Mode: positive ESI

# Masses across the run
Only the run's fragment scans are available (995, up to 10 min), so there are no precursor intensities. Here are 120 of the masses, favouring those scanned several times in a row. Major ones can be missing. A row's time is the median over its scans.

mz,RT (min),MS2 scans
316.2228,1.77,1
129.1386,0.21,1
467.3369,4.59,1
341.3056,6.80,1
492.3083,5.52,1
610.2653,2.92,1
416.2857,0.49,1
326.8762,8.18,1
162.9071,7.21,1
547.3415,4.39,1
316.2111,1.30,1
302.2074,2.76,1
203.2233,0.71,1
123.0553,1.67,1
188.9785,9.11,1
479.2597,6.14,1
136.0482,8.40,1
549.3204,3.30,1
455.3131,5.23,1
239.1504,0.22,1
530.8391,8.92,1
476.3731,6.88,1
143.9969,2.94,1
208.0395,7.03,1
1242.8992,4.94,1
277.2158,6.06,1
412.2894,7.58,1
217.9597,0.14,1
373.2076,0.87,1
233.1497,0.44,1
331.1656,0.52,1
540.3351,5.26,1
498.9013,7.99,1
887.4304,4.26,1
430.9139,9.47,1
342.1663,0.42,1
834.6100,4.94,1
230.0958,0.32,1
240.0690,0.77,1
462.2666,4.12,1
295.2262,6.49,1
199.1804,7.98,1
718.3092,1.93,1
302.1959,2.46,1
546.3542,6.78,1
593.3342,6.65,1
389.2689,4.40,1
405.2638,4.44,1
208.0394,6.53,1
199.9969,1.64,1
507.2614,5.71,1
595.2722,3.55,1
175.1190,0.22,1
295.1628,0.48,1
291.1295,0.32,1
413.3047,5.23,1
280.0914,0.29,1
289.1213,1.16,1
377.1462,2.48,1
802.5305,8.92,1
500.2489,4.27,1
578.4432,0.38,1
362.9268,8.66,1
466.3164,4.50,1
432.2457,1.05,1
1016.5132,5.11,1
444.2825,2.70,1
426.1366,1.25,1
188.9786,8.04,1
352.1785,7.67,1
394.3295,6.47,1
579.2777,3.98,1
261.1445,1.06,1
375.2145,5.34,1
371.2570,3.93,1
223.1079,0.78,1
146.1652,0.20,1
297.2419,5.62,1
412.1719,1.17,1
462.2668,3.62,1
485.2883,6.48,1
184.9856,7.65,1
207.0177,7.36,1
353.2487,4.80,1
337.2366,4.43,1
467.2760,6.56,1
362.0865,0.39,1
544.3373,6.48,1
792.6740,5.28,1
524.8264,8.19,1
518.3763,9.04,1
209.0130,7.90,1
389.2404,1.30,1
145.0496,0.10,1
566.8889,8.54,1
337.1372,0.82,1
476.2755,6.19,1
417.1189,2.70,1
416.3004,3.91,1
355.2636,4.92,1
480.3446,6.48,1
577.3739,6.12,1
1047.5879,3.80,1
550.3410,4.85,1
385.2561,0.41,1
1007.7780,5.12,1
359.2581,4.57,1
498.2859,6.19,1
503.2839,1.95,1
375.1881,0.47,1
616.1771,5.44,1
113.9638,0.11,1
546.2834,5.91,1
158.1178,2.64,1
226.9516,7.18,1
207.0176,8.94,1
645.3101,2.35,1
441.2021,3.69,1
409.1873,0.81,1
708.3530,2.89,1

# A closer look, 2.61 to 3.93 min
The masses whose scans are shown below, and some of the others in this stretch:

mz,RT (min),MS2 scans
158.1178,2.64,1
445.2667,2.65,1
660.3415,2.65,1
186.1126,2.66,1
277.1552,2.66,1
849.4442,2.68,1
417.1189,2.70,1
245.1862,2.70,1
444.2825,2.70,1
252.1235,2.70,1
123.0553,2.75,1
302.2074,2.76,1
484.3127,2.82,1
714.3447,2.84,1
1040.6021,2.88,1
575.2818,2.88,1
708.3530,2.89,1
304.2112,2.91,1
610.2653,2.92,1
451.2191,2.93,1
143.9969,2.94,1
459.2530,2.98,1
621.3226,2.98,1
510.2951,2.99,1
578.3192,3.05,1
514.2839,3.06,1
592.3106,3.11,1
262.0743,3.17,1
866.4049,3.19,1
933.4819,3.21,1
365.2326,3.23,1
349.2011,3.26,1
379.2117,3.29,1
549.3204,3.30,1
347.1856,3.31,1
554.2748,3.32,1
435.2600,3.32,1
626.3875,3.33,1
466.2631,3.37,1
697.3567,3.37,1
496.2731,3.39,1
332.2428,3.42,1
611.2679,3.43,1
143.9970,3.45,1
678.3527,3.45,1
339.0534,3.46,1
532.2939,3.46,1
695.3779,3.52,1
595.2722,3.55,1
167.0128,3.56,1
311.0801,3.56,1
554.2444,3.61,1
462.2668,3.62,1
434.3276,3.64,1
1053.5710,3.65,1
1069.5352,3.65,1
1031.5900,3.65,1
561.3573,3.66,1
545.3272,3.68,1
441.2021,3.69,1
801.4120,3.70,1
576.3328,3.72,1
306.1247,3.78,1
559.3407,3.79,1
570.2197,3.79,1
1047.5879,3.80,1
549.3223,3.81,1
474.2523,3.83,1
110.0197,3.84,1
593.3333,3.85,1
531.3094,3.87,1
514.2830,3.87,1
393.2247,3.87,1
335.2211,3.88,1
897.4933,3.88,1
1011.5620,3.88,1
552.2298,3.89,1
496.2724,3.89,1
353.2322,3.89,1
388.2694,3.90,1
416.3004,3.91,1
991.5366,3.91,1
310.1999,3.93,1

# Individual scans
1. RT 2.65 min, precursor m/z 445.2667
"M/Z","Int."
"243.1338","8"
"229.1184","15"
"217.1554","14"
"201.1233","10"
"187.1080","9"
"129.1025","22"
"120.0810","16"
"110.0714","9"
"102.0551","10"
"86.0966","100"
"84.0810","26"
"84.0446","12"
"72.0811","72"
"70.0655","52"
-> Likely formula C20H36N4O7 ([M+H]+, ion C20H37N4O7+).
Assigned peaks:
  70.0655: C4H8N+
  72.0811: C4H10N+
  84.0446: C4H6NO+
  84.0810: C5H10N+
  86.0966: C5H12N+
  102.0551: C4H8NO2+
  110.0714: C5H8N3+
  120.0810: C8H10N+
  129.1025: C6H13N2O+
  187.1080: C8H15N2O3+
  201.1233: C9H17N2O3+
  217.1554: C10H21N2O3+
  229.1184: C10H17N2O4+
  243.1338: C11H19N2O4+
Chance of each structure for C20H36N4O7 [M+H]+:
  CCC(C)C(NC(=O)C(C)NC(=O)C(CCC(=O)O)NC(=O)C(N)CC(C)C)C(=O)O (in silico): 10%
  none of these: 90%

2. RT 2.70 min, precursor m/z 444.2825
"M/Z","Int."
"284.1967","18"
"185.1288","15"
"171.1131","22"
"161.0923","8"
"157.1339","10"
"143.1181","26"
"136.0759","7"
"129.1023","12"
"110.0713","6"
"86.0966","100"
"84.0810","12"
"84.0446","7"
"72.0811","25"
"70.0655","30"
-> Likely formula C20H37N5O6 ([M+H]+, ion C20H38N5O6+).
Assigned peaks:
  70.0655: C4H8N+
  72.0811: C4H10N+
  84.0446: C4H6NO+
  84.0810: C5H10N+
  86.0966: C5H12N+
  110.0713: C5H8N3+
  129.1023: C6H13N2O+
  136.0759: C8H10NO+
  143.1181: C7H15N2O+
  157.1339: C8H17N2O+
  161.0923: C6H13N2O3+
  171.1131: C8H15N2O2+
  185.1288: C9H17N2O2+
  284.1967: C14H26N3O3+

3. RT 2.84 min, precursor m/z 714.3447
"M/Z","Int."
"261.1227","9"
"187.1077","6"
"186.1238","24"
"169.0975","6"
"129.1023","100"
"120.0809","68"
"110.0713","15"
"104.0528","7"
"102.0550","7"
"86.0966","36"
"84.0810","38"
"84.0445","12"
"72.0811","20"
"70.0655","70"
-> The ion is C34H48N7O10+. Class: Polypeptides.
Assigned peaks:
  70.0655: C4H8N+
  72.0811: C4H10N+
  84.0445: C4H6NO+
  84.0810: C5H10N+
  86.0966: C5H12N+
  102.0550: C4H8NO2+
  110.0713: C5H8N3+
  120.0809: C8H10N+
  129.1023: C6H13N2O+
  169.0975: C8H13N2O2+
  186.1238: C8H16N3O2+
  187.1077: C8H15N2O3+

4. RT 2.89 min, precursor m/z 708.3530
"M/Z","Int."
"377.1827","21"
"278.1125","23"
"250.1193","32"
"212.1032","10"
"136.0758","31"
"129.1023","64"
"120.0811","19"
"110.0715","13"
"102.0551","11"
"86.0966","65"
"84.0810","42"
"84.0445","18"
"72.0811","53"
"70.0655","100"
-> By mass alone: 136.0758 C8H10NO+, 129.1023 C6H13N2O+, 120.0811 C8H10N+, 110.0715 C5H8N3+, 102.0551 C4H8NO2+, 86.0966 C5H12N+, 84.0810 C5H10N+, 84.0445 C4H6NO+, 72.0811 C4H10N+, 70.0655 C4H8N+. Commonly read as 136.0758 (tyrosine immonium), 120.0811 (phenylalanine immonium), 86.0966 (leucine or isoleucine immonium), though other structures fit.

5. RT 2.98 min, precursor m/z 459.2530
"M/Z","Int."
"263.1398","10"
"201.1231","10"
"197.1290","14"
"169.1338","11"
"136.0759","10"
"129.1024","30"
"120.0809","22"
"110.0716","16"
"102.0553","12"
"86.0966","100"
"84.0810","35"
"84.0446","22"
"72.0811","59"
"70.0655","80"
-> Formula candidates: C22H39N2O6S+, score 0.50. The first would be C22H38N2O6S as [M+H]+. If C22H39N2O6S+: fragment formulas: 263.1398 C14H19N2O3+, 201.1231 C9H17N2O3+, 197.1290 C10H17N2O2+, 169.1338 C9H17N2O+, 136.0759 C8H10NO+, 129.1024 C6H13N2O+, 120.0809 C8H10N+, 102.0553 C4H8NO2+, 86.0966 C5H12N+, 84.0810 C5H10N+, 84.0446 C4H6NO+, 72.0811 C4H10N+, 70.0655 C4H8N+.

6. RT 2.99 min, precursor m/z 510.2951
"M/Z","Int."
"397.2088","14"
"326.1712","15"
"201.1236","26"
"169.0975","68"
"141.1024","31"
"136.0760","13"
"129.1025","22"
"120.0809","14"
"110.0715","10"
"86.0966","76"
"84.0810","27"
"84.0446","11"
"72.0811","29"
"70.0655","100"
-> By mass alone: 169.0975 C8H13N2O2+, 141.1024 C7H13N2O+, 136.0760 C8H10NO+, 129.1025 C6H13N2O+, 120.0809 C8H10N+, 110.0715 C5H8N3+, 86.0966 C5H12N+, 84.0810 C5H10N+, 84.0446 C4H6NO+, 72.0811 C4H10N+, 70.0655 C4H8N+. Commonly read as 86.0966 (leucine or isoleucine immonium), 84.0810 (lysine or pipecolate immonium), 70.0655 (proline immonium), though other structures fit.

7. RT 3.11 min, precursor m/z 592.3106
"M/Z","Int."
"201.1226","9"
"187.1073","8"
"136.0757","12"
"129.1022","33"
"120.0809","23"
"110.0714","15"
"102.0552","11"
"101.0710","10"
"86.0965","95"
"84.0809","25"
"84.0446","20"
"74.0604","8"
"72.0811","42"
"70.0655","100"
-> By mass alone: 136.0757 C8H10NO+, 129.1022 C6H13N2O+, 120.0809 C8H10N+, 110.0714 C5H8N3+, 102.0552 C4H8NO2+, 101.0710 C4H9N2O+, 86.0965 C5H12N+, 84.0809 C5H10N+, 84.0446 C4H6NO+, 74.0604 C3H8NO+, 72.0811 C4H10N+, 70.0655 C4H8N+. Commonly read as 120.0809 (phenylalanine immonium), 110.0714 (histidine immonium), 86.0965 (leucine or isoleucine immonium), though other structures fit.

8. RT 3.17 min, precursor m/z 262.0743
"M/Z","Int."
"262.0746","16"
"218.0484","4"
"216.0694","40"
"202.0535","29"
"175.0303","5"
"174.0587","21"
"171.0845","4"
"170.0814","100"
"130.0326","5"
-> Ion formula probably C10H16NO5S+.
Assigned peaks:
  130.0326: C5H8NOS+
  170.0814: C8H12NO3+ (C2H4O2S lost)
  174.0587: C7H12NO2S+ (C3H4O3 lost)
  202.0535: C8H12NO3S+ (C2H4O2 lost)
  216.0694: C9H14NO3S+ (CH2O2 lost)
  218.0484: C8H12NO4S+ (C2H4O lost)
  262.0746: C10H16NO5S+ precursor

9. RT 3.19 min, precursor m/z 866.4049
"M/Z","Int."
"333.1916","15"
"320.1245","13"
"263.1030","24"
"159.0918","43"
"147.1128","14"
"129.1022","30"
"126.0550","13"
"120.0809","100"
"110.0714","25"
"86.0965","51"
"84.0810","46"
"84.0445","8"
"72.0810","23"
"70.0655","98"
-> Likely formula C41H55N9O12 ([M+H]+, ion C41H56N9O12+). Class: Polypeptides.
Assigned peaks:
  70.0655: C4H8N+
  72.0810: C4H10N+
  84.0445: C4H6NO+
  84.0810: C5H10N+
  86.0965: C5H12N+
  110.0714: C5H8N3+
  120.0809: C8H10N+
  126.0550: C6H8NO2+
  129.1022: C6H13N2O+
  147.1128: C6H15N2O2+
  159.0918: C10H11N2+
  263.1030: C13H15N2O4+
Chance of each structure for C41H55N9O12 [M+H]+:
  CC(=O)NC(C)C(=O)NC(Cc1ccccc1)C(=O)NC(CC(=O)O)C(=O)NCC(=O)NC(C(=O)NC(Cc1c[nH]c2ccccc12)C(=O)NC(CCCCN)C(=O)O)C(C)O (in silico): 12%
  none of these: 88%

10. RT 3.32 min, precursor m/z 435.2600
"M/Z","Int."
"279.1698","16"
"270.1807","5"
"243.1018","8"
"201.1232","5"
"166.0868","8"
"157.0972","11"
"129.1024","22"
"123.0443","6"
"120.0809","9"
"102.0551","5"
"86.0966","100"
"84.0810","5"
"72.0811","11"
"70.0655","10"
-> Likely formula C22H34N4O5 ([M+H]+, ion C22H35N4O5+).
Assigned peaks:
  70.0655: C4H8N+
  72.0811: C4H10N+
  84.0810: C5H10N+
  86.0966: C5H12N+
  102.0551: C4H8NO2+
  120.0809: C8H10N+
  123.0443: C7H7O2+
  129.1024: C6H13N2O+
  157.0972: C7H13N2O2+
  166.0868: C9H12NO2+
  201.1232: C9H17N2O3+
  243.1018: C15H15O3+
  270.1807: C13H24N3O3+
  279.1698: C15H23N2O3+
Chance of each structure for C22H34N4O5 [M+H]+:
  CC(C)CC(NC(=O)CNC(=O)C(N)C(C)C)C(=O)NC(Cc1ccccc1)C(=O)O (in silico): 14%
  none of these: 86%

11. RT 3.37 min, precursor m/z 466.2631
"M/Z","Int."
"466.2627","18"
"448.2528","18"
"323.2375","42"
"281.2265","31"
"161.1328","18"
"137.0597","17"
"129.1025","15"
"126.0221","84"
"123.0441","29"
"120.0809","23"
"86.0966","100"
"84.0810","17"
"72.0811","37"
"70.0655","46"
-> The ion is C25H40NO5S+.
Assigned peaks:
  70.0655: C4H8N+
  72.0811: C4H10N+
  84.0810: C5H10N+
  86.0966: C5H12N+
  120.0809: C8H10N+
  123.0441: C7H7O2+
  126.0221: C2H8NO3S+
  137.0597: C8H9O2+
  161.1328: C12H17+
  281.2265: C21H29+
  323.2375: C23H31O+
  448.2528: C25H38NO4S+ (H2O lost)
  466.2627: C25H40NO5S+ precursor

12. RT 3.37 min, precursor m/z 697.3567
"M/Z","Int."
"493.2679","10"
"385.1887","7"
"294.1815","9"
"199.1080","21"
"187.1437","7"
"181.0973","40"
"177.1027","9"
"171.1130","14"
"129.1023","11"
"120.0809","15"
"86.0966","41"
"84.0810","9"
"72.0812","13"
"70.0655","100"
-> Likely formula C35H48N6O9 ([M+H]+, ion C35H49N6O9+).
Assigned peaks:
  70.0655: C4H8N+
  72.0812: C4H10N+
  84.0810: C5H10N+
  86.0966: C5H12N+
  120.0809: C8H10N+
  129.1023: C6H13N2O+
  171.1130: C8H15N2O2+
  177.1027: C10H13N2O+
  181.0973: C9H13N2O2+
  187.1437: C9H19N2O2+
  199.1080: C9H15N2O3+
  294.1815: C15H24N3O3+
Chance of each structure for C35H48N6O9 [M+H]+:
  CCC(C)C(NC(=O)C(NC(=O)C1CCCN1C(=O)C(Cc1ccccc1)NC(=O)CN)C(C)O)C(=O)NC(Cc1ccc(O)cc1)C(=O)O (in silico): 19%
  none of these: 81%

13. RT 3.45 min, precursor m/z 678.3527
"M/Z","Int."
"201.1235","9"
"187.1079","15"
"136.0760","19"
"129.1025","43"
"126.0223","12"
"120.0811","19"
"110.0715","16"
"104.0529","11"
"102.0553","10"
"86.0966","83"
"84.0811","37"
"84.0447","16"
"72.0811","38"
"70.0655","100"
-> Ion formula probably C32H56NO12S+. This scan alone may not settle the call.
Assigned peaks:
  70.0655: C4H8N+
  72.0811: C4H10N+
  84.0447: C4H6NO+
  84.0811: C5H10N+
  86.0966: C5H12N+
  102.0553: C4H8NO2+
  104.0529: C4H10NS+
  120.0811: C8H10N+
  126.0223: C2H8NO3S+
  136.0760: C8H10NO+

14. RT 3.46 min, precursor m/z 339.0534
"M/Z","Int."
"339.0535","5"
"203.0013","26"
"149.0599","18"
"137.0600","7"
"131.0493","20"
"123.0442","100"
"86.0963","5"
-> Likely formula C15H14O7S ([M+H]+, ion C15H15O7S+).
Assigned peaks:
  123.0442: C7H7O2+
  131.0493: C9H7O+
  137.0600: C8H9O2+
  149.0599: C9H9O2+
  203.0013: C7H7O5S+
  339.0535: C15H15O7S+ precursor
Chance of each structure for C15H14O7S [M+H]+:
  O=S(=O)(O)Oc1cc(C2CCc3ccc(O)cc3O2)ccc1O (in silico): 5%
  O=S(=O)(O)Oc1cccc(C2Oc3cc(O)ccc3CC2O)c1: 5%
  O=S(=O)(O)Oc1ccc2c(c1)OC(c1ccc(O)c(O)c1)CC2 (in silico): 4%
  none of these: 86%

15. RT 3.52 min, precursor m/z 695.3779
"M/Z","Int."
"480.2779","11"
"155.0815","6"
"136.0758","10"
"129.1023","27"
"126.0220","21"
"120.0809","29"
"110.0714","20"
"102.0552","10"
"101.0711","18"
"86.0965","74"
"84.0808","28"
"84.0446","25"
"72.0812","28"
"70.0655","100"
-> Likely formula C36H50N6O8 ([M+H]+, ion C36H51N6O8+). Class: Polypeptides. This scan alone may not settle the call.
Assigned peaks:
  70.0655: C4H8N+
  72.0812: C4H10N+
  84.0446: C4H6NO+
  84.0808: C5H10N+
  86.0965: C5H12N+
  101.0711: C4H9N2O+
  102.0552: C4H8NO2+
  110.0714: C5H8N3+
  120.0809: C8H10N+
  129.1023: C6H13N2O+
  136.0758: C8H10NO+
  155.0815: C7H11N2O2+
  480.2779: C32H36N2O2+•
Chance of each structure for C36H50N6O8 [M+H]+:
  CC(NC(=O)C(N)Cc1ccc(O)cc1)C(=O)N1CCCC1C(=O)NC(Cc1ccccc1)C(=O)NC(C(=O)NC(C(=O)O)C(C)C)C(C)C (in silico): 18%
  none of these: 82%

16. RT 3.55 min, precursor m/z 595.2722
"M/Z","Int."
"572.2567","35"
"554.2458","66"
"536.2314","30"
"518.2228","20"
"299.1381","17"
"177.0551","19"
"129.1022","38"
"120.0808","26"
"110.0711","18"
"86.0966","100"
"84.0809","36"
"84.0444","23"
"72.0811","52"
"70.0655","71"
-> By mass alone: 129.1022 C6H13N2O+, 120.0808 C8H10N+, 110.0711 C5H8N3+, 86.0966 C5H12N+, 84.0809 C5H10N+, 84.0444 C4H6NO+, 72.0811 C4H10N+, 70.0655 C4H8N+. Commonly read as 120.0808 (phenylalanine immonium), 110.0711 (histidine immonium), 86.0966 (leucine or isoleucine immonium), though other structures fit.

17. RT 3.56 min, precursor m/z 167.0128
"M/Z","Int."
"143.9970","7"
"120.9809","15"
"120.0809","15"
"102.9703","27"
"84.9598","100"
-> Probably not a sample metabolite as such: calcium adduct ion, CaC5H7N2O2+.

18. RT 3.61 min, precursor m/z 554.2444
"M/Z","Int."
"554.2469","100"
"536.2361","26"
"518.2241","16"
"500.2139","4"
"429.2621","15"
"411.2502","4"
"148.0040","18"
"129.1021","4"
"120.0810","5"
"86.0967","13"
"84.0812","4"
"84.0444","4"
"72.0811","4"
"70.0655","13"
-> Mass differences fit H2O to 536.2361, 2 H2O to 518.2241, 3 H2O to 500.2139. By mass alone: 129.1021 C6H13N2O+, 120.0810 C8H10N+, 86.0967 C5H12N+, 84.0812 C5H10N+, 84.0444 C4H6NO+, 72.0811 C4H10N+, 70.0655 C4H8N+. Commonly read as 120.0810 (phenylalanine immonium), 86.0967 (leucine or isoleucine immonium), 84.0812 (lysine or pipecolate immonium), though other structures fit.

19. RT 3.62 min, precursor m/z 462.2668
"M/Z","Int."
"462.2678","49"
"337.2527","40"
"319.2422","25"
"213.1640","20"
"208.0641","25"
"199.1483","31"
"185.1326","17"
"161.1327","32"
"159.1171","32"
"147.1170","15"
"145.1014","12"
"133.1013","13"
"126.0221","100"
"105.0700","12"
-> Ion formula probably C26H40NO4S+. Possibly formed in the source.
Assigned peaks:
  105.0700: C8H9+
  126.0221: C2H8NO3S+
  133.1013: C10H13+
  145.1014: C11H13+
  147.1170: C11H15+
  159.1171: C12H15+
  161.1327: C12H17+
  185.1326: C14H17+
  199.1483: C15H19+
  208.0641: C7H14NO4S+
  213.1640: C16H21+
  319.2422: C24H31+
  337.2527: C24H33O+
  462.2678: C26H40NO4S+ precursor

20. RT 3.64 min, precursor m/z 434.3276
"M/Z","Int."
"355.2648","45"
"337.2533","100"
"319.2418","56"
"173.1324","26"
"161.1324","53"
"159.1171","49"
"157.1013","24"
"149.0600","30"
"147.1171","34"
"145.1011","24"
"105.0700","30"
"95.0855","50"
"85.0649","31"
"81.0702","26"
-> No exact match. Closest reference: Thr-bMCA, CC(O)C(NC(=O)CCC(C)C1CCC2C3C(O)C(O)C4CC(O)CCC4(C)C3CCC12C)C(=O)O ([M+H-H2O]+ 492.3320), shifted by -58.0055 (-C2H2O2). (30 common, 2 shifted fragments) That gives C26H44NO4+. The formula is firmer than the structure.
Assigned peaks:
  81.0702: C6H9+
  85.0649: C5H9O+
  95.0855: C7H11+
  105.0700: C8H9+
  145.1011: C11H13+
  147.1171: C11H15+
  157.1013: C12H13+
  159.1171: C12H15+
  161.1324: C12H17+
  173.1324: C13H17+
  319.2418: C24H31+
  337.2533: C24H33O+
  355.2648: C24H35O2+

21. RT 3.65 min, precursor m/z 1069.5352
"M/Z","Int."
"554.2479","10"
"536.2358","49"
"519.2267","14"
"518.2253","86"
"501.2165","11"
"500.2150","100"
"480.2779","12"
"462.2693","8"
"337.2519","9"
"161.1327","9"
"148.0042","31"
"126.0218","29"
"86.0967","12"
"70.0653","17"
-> By mass alone: 161.1327 C12H17+, 86.0967 C5H12N+, 70.0653 C4H8N+. Commonly read as 70.0653 (proline immonium), though other structures fit.

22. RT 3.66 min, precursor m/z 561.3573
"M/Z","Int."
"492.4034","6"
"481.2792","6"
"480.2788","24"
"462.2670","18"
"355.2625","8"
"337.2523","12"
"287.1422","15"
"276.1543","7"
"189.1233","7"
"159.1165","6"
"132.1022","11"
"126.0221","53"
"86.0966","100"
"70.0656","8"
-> Ion formula probably C28H53N2O7S+.
Assigned peaks:
  70.0656: C4H8N+
  86.0966: C5H12N+
  126.0221: C2H8NO3S+
  132.1022: C6H14NO2+
  159.1165: C12H15+
  189.1233: C8H17N2O3+
  337.2523: C16H37N2O3S+
  462.2670: C26H40NO4S+
  480.2788: C26H42NO5S+
Chance of each structure for C28H49NO7S [M+NH4]+:
  CCC1C(O)C2C3CCC(C(C)CCC(=O)NCCS(=O)(=O)O)C3(C)CC(O)C2C2(C)CCC(O)CC12: 10%
  COC1(OC)CCC2(C)C(CC(O)C3C2CCC2(C)C(C(C)CCC(=O)NCCS(=O)(=O)O)CCC32)C1 (in silico): 6%
  none of these: 84%

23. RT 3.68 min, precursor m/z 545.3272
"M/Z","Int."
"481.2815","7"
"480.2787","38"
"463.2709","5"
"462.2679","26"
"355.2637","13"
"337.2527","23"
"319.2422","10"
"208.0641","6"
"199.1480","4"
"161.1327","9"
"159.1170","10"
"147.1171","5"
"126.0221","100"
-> Ion formula probably C27H49N2O7S+.
Assigned peaks:
  126.0221: C2H8NO3S+
  147.1171: C11H15+
  159.1170: C12H15+
  161.1327: C12H17+
  199.1480: C15H19+
  208.0641: C7H14NO4S+
  355.2637: C24H35O2+
  462.2679: C26H40NO4S+
  480.2787: C26H42NO5S+

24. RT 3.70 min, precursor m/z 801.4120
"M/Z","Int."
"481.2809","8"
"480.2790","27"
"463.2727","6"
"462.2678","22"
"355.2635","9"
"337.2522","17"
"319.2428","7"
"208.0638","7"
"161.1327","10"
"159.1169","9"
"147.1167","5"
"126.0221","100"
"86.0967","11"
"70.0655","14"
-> By mass alone: 161.1327 C12H17+, 159.1169 C12H15+, 147.1167 C11H15+, 86.0967 C5H12N+, 70.0655 C4H8N+.

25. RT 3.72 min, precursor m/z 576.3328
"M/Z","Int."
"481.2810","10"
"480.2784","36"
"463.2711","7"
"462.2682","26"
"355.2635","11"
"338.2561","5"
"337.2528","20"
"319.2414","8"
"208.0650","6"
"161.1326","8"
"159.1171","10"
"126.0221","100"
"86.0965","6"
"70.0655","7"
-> By mass alone: 161.1326 C12H17+, 159.1171 C12H15+, 86.0965 C5H12N+, 70.0655 C4H8N+.

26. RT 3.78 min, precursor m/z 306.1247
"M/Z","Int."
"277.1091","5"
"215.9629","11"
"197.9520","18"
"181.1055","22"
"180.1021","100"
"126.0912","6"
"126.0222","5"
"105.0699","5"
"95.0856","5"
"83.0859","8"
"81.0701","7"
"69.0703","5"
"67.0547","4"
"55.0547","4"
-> [M+H]+ of C15H16FN3O3; best candidate, uncertain: 1-(2-fluorophenyl)-4-[(5-nitrofuran-2-yl)methyl]piperazine, O=[N+]([O-])c1ccc(CN2CCN(c3ccccc3F)CC2)o1.
Assigned peaks:
  55.0547: C4H7+
  67.0547: C5H7+
  69.0703: C5H9+
  81.0701: C6H9+
  83.0859: C6H11+
  95.0856: C7H11+
  105.0699: C8H9+
  126.0912: C7H12NO+
  180.1021: C10H14NO2+
Chance of each structure for C15H16FN3O3 [M+H]+:
  1-(2-fluorophenyl)-4-[(5-nitrofuran-2-yl)methyl]piperazine, O=[N+]([O-])c1ccc(CN2CCN(c3ccccc3F)CC2)o1: 54%
  1-(4-fluorophenyl)-4-[(5-nitrofuran-2-yl)methyl]piperazine, O=[N+]([O-])c1ccc(CN2CCN(c3ccc(F)cc3)CC2)o1: 6%
  none of these: 40%

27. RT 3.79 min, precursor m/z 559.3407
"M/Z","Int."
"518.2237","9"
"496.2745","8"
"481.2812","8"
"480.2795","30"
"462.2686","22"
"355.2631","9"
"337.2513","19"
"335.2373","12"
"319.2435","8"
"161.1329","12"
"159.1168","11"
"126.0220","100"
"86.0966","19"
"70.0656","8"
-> Ion formula probably C28H51N2O7S+.
Assigned peaks:
  70.0656: C4H8N+
  86.0966: C5H12N+
  126.0220: C2H8NO3S+
  159.1168: C12H15+
  161.1329: C12H17+
  335.2373: C16H35N2O3S+
  337.2513: C16H37N2O3S+
  462.2686: C26H40NO4S+
  480.2795: C26H42NO5S+
  496.2745: C26H42NO6S+
Chance of each structure for C28H47NO7S [M+NH4]+:
  CC(CCC(=O)NCCS(=O)(=O)O)C1CCC2C3C(=O)CC4CC(OCCO)CCC4(C)C3CCC12C (in silico): 11%
  none of these: 89%

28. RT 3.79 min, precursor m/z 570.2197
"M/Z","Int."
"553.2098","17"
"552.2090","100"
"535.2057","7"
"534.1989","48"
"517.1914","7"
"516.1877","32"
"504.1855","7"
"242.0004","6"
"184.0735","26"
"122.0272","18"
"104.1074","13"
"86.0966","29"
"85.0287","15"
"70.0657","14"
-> Mass differences fit H2O to 552.2090, 2 H2O to 534.1989, 3 H2O to 516.1877. By mass alone: 104.1074 C5H14NO+, 86.0966 C5H12N+, 85.0287 C4H5O2+, 70.0657 C4H8N+. Formula candidates: C33H30F2N3O4+, score 0.09.

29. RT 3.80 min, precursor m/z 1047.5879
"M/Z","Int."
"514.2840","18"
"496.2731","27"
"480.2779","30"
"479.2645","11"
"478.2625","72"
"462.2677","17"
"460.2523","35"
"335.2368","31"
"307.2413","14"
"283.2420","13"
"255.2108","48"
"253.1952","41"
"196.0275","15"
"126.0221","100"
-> Unknown.

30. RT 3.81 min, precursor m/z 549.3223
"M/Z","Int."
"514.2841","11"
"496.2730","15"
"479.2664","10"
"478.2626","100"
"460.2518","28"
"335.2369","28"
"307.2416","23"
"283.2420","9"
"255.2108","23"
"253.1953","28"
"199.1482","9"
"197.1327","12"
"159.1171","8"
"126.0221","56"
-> Likely formula C26H45NO8S ([M+NH4]+, ion C26H49N2O8S+).
Assigned peaks:
  126.0221: C2H8NO3S+
  159.1171: C12H15+
  197.1327: C15H17+
  199.1482: C15H19+
  253.1953: C19H25+
  255.2108: C19H27+
  283.2420: C21H31+
  460.2518: C26H38NO4S+
  478.2626: C26H40NO5S+
  496.2730: C26H42NO6S+ (2 H2O + NH3 lost)
  514.2841: C26H44NO7S+ (H2O + NH3 lost)
Chance of each structure for C26H45NO8S [M+NH4]+:
  CC(CC(O)C(=O)NCCS(=O)(=O)O)C1CCC2C3C(O)CC4CC(O)CCC4(C)C3CC(O)C12C: 27%
  CC(CC(O)C(=O)NCCS(=O)(=O)O)C1CC(O)C2C3C(O)CC4CC(O)CCC4(C)C3CCC12C: 6%
  none of these: 67%

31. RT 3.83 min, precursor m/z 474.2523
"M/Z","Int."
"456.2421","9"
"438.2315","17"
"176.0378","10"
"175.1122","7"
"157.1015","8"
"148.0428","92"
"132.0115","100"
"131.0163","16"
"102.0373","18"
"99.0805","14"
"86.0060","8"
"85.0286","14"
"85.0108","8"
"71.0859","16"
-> Likely formula C23H39NO7S ([M+H]+, ion C23H40NO7S+).
Assigned peaks:
  71.0859: C5H11+
  85.0108: C4H5S+
  85.0286: C4H5O2+
  86.0060: C3H4NS+
  99.0805: C6H11O+
  102.0373: C4H8NS+
  131.0163: C5H7O2S+
  132.0115: C4H6NO2S+
  148.0428: C5H10NO2S+
  157.1015: C12H13+
  175.1122: C12H15O+
  176.0378: C6H10NO3S+
  438.2315: C23H36NO5S+ (2 H2O lost)
  456.2421: C23H38NO6S+ (H2O lost)

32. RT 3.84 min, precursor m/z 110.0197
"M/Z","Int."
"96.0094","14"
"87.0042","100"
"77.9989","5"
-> Reads as inorganic or metal-containing ion. This scan alone may not settle the call.

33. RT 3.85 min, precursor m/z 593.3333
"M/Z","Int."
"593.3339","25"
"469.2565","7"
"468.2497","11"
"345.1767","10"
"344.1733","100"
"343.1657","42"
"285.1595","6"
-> Likely formula C33H44N4O6 ([M+H]+, ion C33H45N4O6+).
Assigned peaks:
  285.1595: C17H21N2O2+
  343.1657: C19H23N2O4+
  344.1733: C19H24N2O4+•
  468.2497: C26H34N3O5+
  593.3339: C33H45N4O6+ precursor
Chance of each structure for C33H44N4O6 [M+H]+:
  CCC1=C(C)C(Cc2[nH]c(C=C3N=C(CC4NC(=O)C(C)C4CC)C(C)=C3CCC(=O)O)c(CCC(=O)O)c2C)NC1=O (in silico): 16%
  none of these: 84%

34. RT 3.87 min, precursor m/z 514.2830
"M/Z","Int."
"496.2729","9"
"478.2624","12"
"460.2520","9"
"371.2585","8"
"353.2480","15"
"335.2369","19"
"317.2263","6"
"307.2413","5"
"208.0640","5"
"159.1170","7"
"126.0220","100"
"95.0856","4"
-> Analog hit: taurohyocholic acid | CC(CCC(=O)NCCS(=O)(=O)O)C1CCC2C3C(O)C(O)C4CC(O)CCC4(C)C3CCC12C | [M+H-H2O]+ | delta +15.9949 | +O. (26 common, 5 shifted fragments) Ion formula C26H44NO7S+. Probably an extra oxygen (hydroxylated or oxidized form); the site is not known. The link is tentative.
Assigned peaks:
  95.0856: C7H11+
  126.0220: C2H8NO3S+
  159.1170: C12H15+
  208.0640: C7H14NO4S+
  335.2369: C24H31O+
  353.2480: C24H33O2+
  371.2585: C24H35O3+
  478.2624: C26H40NO5S+ (2 H2O lost)
  496.2729: C26H42NO6S+ (H2O lost)

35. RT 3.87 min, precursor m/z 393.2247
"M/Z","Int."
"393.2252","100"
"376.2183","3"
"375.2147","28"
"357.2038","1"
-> [M+Na]+ of C20H34O6; best candidate, uncertain: 6-keto-PGF1a, CCCCCC(O)C=CC1C(O)CC(O)C1CC(=O)CCCCC(=O)O. Class: Fatty Acyls.
Assigned peaks:
  375.2147: C20H32NaO5+ (H2O lost)
  393.2252: C20H34NaO6+ precursor
Chance of each structure for C20H34O6 [M+Na]+:
  6-keto-PGF1a, CCCCCC(O)C=CC1C(O)CC(O)C1CC(=O)CCCCC(=O)O: 65%
  TXB2, CCCCCC(O)C=CC1OC(O)CC(O)C1CC=CCCCC(=O)O: 12%
  19R-Hydroxy-PGE1, CC(O)CCCC(O)C=CC1C(O)CC(=O)C1CCCCCCC(=O)O: 6%
  none of these: 17%

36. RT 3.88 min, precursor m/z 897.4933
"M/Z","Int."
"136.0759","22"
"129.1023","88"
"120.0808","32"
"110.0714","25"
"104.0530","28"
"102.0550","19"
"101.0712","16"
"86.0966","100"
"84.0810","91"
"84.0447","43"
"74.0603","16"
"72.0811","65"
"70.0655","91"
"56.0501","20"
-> Ion formula probably C44H70N6NaO12+. This ion alone may not settle the call.
Assigned peaks:
  56.0501: C3H6N+
  70.0655: C4H8N+
  72.0811: C4H10N+
  74.0603: C3H8NO+
  84.0447: C4H6NO+
  84.0810: C5H10N+
  86.0966: C5H12N+
  101.0712: C4H9N2O+
  102.0550: C4H8NO2+
  110.0714: C5H8N3+
  120.0808: C8H10N+
  129.1023: C6H13N2O+
  136.0759: C8H10NO+

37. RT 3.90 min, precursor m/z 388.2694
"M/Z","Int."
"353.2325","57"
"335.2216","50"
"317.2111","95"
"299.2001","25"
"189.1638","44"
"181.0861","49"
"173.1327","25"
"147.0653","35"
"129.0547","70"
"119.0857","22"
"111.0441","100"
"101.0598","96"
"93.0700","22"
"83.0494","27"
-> Comes out with scan 35, and together they fit one molecule, C20H34O6, as [M+Na]+ there and [M+NH4]+ here. [M+NH4]+ of C20H34O6; best candidate, uncertain: 6-keto-PGF1a, CCCCCC(O)C=CC1C(O)CC(O)C1CC(=O)CCCCC(=O)O.
Assigned peaks:
  83.0494: C5H7O+
  93.0700: C7H9+
  101.0598: C5H9O2+
  111.0441: C6H7O2+
  119.0857: C9H11+
  129.0547: C6H9O3+
  147.0653: C6H11O4+
  173.1327: C13H17+
  181.0861: C10H13O3+
  189.1638: C14H21+
  299.2001: C20H27O2+
  317.2111: C20H29O3+
  335.2216: C20H31O4+ (2 H2O + NH3 lost)
  353.2325: C20H33O5+ (H2O + NH3 lost)
Chance of each structure for C20H34O6 [M+NH4]+:
  6-keto-PGF1a, CCCCCC(O)C=CC1C(O)CC(O)C1CC(=O)CCCCC(=O)O: 60%
  CCCCCC(O)C=CC1C(O)CC2OC(C(O)CCCC(=O)O)CC21: 5%
  CCCCCC=CCC(O)C=CC(O)C1CC(O)C(CCCC(=O)O)O1: 4%
  none of these: 31%

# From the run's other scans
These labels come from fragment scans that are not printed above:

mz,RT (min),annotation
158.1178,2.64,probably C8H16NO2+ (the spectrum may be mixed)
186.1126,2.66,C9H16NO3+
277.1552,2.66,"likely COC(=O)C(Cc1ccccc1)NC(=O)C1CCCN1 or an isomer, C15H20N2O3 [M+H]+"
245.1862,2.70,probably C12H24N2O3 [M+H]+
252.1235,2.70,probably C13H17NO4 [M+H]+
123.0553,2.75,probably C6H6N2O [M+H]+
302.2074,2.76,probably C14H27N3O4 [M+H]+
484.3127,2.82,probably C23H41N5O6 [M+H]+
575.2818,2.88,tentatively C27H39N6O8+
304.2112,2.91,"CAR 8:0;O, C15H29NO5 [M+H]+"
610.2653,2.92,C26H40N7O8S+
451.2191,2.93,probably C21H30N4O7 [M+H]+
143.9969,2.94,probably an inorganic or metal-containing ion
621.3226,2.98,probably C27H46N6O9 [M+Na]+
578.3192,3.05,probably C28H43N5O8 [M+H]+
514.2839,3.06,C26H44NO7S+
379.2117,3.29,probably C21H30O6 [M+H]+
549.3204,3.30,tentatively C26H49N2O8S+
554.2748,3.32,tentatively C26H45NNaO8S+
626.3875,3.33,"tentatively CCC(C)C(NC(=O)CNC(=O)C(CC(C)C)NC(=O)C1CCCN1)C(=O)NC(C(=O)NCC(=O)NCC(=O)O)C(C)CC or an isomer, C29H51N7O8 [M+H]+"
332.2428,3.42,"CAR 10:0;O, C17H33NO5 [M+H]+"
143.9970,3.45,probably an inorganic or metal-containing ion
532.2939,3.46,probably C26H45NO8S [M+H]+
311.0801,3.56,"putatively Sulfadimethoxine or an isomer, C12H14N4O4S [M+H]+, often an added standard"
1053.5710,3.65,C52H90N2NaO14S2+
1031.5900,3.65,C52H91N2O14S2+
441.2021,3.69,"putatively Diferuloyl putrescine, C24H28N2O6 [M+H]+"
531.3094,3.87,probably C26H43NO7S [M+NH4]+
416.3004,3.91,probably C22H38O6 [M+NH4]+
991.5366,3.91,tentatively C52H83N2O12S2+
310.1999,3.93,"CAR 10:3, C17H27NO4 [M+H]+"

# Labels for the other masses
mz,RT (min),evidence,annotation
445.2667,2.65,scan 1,probably C20H36N4O7 [M+H]+
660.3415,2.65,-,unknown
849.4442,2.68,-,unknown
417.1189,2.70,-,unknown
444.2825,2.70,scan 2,probably C20H37N5O6 [M+H]+
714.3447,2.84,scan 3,C34H48N7O10+
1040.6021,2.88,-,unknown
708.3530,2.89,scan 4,unknown
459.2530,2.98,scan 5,unknown
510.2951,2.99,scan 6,unknown
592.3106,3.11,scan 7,unknown
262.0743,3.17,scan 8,tentatively C10H16NO5S+
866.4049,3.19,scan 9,probably C41H55N9O12 [M+H]+
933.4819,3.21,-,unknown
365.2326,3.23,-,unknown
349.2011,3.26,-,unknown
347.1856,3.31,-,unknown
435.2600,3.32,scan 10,probably C22H34N4O5 [M+H]+
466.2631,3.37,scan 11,C25H40NO5S+
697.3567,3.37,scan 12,probably C35H48N6O9 [M+H]+
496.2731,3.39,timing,probably [M+H-2H2O]+ of the molecule that gives 532.2939 (C26H45NO8S)
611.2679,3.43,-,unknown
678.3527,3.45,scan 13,tentatively C32H56NO12S+
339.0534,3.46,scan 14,probably C15H14O7S [M+H]+
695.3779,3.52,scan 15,probably C36H50N6O8 [M+H]+
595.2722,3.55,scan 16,unknown
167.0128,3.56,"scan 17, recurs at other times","probably a calcium adduct ion (perhaps background, or a peak's tail)"
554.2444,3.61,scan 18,unknown
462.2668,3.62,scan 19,tentatively C26H40NO4S+
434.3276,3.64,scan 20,C26H44NO4+
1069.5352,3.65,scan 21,unknown
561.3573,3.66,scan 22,tentatively C28H53N2O7S+
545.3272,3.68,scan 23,tentatively C27H49N2O7S+
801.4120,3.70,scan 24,unknown
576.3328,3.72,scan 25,unknown
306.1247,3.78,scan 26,"tentatively 1-(2-fluorophenyl)-4-[(5-nitrofuran-2-yl)methyl]piperazine, C15H16FN3O3 [M+H]+"
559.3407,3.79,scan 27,tentatively C28H51N2O7S+
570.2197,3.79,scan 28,unknown
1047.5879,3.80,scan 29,unknown
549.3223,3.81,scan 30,probably C26H45NO8S [M+NH4]+
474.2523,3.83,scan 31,probably C23H39NO7S [M+H]+
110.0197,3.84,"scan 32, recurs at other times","probably an inorganic or metal-containing ion (perhaps background, or a peak's tail)"
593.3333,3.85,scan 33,probably C33H44N4O6 [M+H]+
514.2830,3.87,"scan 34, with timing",probably [M+H]+ of the molecule that gives 531.3094 (C26H43NO7S)
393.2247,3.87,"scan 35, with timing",probably [M+Na]+ of the molecule that gives 388.2694 (tentatively 6-keto-PGF1a)
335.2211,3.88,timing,probably [M+H-2H2O]+ of the molecule that gives 388.2694 (tentatively 6-keto-PGF1a)
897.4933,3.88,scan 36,tentatively C44H70N6NaO12+
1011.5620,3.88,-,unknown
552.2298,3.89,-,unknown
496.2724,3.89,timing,probably [M+H-H2O]+ of the molecule that gives 531.3094 (C26H43NO7S)
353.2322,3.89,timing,probably [M+H-H2O]+ of the molecule that gives 388.2694 (tentatively 6-keto-PGF1a)
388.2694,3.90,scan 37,"tentatively 6-keto-PGF1a, C20H34O6 [M+NH4]+"

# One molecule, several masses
- At 3.46 min, 2 masses probably come from one molecule, C26H45NO8S: 532.2939 [M+H]+ and 496.2731 [M+H-2H2O]+.
- At 3.87 min, 3 masses probably come from one molecule, C26H43NO7S: 531.3094 [M+NH4]+, 514.2830 [M+H]+ and 496.2724 [M+H-H2O]+.
- At 3.90 min, 4 masses probably come from one molecule, tentatively 6-keto-PGF1a (C20H34O6): 388.2694 [M+NH4]+, 393.2247 [M+Na]+, 353.2322 [M+H-H2O]+ and 335.2211 [M+H-2H2O]+.